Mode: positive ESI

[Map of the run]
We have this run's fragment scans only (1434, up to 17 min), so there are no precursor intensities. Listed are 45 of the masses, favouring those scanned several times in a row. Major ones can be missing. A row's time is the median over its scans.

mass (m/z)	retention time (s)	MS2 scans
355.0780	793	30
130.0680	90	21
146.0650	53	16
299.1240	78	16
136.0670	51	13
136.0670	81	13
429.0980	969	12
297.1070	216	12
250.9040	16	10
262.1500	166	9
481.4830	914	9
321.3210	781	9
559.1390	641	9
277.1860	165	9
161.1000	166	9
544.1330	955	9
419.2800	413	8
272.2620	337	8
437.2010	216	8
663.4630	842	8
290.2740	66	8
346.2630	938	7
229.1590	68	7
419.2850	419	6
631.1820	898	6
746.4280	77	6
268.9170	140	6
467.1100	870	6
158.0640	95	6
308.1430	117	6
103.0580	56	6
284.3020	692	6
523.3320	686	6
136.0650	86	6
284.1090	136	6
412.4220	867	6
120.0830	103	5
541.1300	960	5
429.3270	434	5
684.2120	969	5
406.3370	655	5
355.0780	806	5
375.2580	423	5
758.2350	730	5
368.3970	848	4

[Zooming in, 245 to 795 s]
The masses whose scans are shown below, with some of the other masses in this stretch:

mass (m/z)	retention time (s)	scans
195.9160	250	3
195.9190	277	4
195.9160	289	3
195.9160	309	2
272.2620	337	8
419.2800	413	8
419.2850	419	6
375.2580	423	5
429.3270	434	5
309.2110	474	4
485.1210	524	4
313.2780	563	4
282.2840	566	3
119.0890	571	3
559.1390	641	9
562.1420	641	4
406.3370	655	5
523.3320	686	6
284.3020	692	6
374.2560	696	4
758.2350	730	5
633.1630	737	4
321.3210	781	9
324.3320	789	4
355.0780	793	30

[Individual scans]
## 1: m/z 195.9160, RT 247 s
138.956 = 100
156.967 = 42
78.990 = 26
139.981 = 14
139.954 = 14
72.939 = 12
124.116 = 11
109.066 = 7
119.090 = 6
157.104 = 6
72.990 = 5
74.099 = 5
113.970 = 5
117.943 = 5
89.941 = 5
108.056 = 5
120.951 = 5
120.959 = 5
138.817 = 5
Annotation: Likely inorganic or metal-containing ion.

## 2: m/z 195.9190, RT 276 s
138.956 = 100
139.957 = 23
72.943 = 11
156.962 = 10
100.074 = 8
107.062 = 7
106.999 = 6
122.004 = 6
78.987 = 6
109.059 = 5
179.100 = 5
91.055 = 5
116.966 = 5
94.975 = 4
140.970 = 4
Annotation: Likely inorganic or metal-containing ion.

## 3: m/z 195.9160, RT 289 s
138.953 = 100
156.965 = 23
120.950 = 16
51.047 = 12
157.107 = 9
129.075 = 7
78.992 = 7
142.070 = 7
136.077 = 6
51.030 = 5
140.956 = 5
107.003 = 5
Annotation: Likely inorganic or metal-containing ion. A better scan would help confirm this.

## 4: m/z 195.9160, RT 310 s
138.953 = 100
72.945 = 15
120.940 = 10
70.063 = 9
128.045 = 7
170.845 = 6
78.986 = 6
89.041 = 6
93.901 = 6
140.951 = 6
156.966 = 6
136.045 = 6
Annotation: Likely inorganic or metal-containing ion.

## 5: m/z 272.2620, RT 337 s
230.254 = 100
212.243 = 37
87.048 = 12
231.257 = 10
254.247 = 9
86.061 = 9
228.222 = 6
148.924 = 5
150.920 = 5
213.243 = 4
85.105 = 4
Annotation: Tentative composition C16H34NO2+. A better scan would help confirm this. Some main peaks are unassigned, so the spectrum may be mixed.

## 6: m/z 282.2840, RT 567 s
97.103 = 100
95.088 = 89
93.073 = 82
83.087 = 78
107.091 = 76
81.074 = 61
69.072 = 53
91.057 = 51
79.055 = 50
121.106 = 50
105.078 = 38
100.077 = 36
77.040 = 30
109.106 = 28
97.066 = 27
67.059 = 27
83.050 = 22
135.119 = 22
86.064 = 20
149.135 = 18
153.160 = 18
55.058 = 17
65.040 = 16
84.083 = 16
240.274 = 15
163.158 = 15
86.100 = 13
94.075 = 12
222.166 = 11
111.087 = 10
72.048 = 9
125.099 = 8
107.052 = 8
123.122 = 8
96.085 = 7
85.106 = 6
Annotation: Tentative composition C18H36NO+. A better scan would help confirm this. Some main peaks are unassigned, so the spectrum may be mixed.

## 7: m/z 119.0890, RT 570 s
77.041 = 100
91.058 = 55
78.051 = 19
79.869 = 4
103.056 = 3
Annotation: Ion C6H15S+, likely [M+H]+ of C6H14S; structure open.

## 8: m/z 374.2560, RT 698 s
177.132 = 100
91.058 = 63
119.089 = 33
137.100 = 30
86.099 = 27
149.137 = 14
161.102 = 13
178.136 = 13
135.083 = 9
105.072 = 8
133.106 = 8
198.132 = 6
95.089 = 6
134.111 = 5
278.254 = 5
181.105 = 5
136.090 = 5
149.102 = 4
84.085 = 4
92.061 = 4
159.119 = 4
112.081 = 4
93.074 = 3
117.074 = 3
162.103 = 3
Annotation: Tentative composition C19H36NO6+. The call may need more than this one scan. Some main peaks are unassigned, so the spectrum may be mixed.

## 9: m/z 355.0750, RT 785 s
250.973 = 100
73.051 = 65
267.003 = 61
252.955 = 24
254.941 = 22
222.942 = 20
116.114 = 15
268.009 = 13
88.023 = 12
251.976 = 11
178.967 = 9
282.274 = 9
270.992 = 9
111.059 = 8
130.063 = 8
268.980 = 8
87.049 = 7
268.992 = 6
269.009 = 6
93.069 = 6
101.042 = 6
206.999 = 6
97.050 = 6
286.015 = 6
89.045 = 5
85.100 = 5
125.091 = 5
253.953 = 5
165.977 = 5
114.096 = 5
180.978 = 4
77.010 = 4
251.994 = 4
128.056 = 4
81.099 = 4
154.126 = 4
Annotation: Likely inorganic or metal-containing ion.

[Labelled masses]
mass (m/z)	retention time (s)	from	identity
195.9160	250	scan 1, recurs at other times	probably an inorganic or metal-containing ion (perhaps background, or a peak's tail)
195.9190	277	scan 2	probably an inorganic or metal-containing ion
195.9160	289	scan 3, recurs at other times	probably an inorganic or metal-containing ion (perhaps background, or a peak's tail)
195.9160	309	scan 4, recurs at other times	probably an inorganic or metal-containing ion (perhaps background, or a peak's tail)
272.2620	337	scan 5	tentatively C16H34NO2+ (the spectrum may be mixed)
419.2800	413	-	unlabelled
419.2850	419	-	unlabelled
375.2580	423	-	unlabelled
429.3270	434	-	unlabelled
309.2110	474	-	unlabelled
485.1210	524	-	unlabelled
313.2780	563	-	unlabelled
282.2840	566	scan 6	tentatively C18H36NO+ (the spectrum may be mixed)
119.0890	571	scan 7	probably C6H14S [M+H]+
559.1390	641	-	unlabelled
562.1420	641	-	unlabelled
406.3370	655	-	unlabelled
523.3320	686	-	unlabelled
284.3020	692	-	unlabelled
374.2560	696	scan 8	tentatively C19H36NO6+ (the spectrum may be mixed)
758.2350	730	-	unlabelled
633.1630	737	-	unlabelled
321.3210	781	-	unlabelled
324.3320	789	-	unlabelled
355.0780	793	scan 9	probably an inorganic or metal-containing ion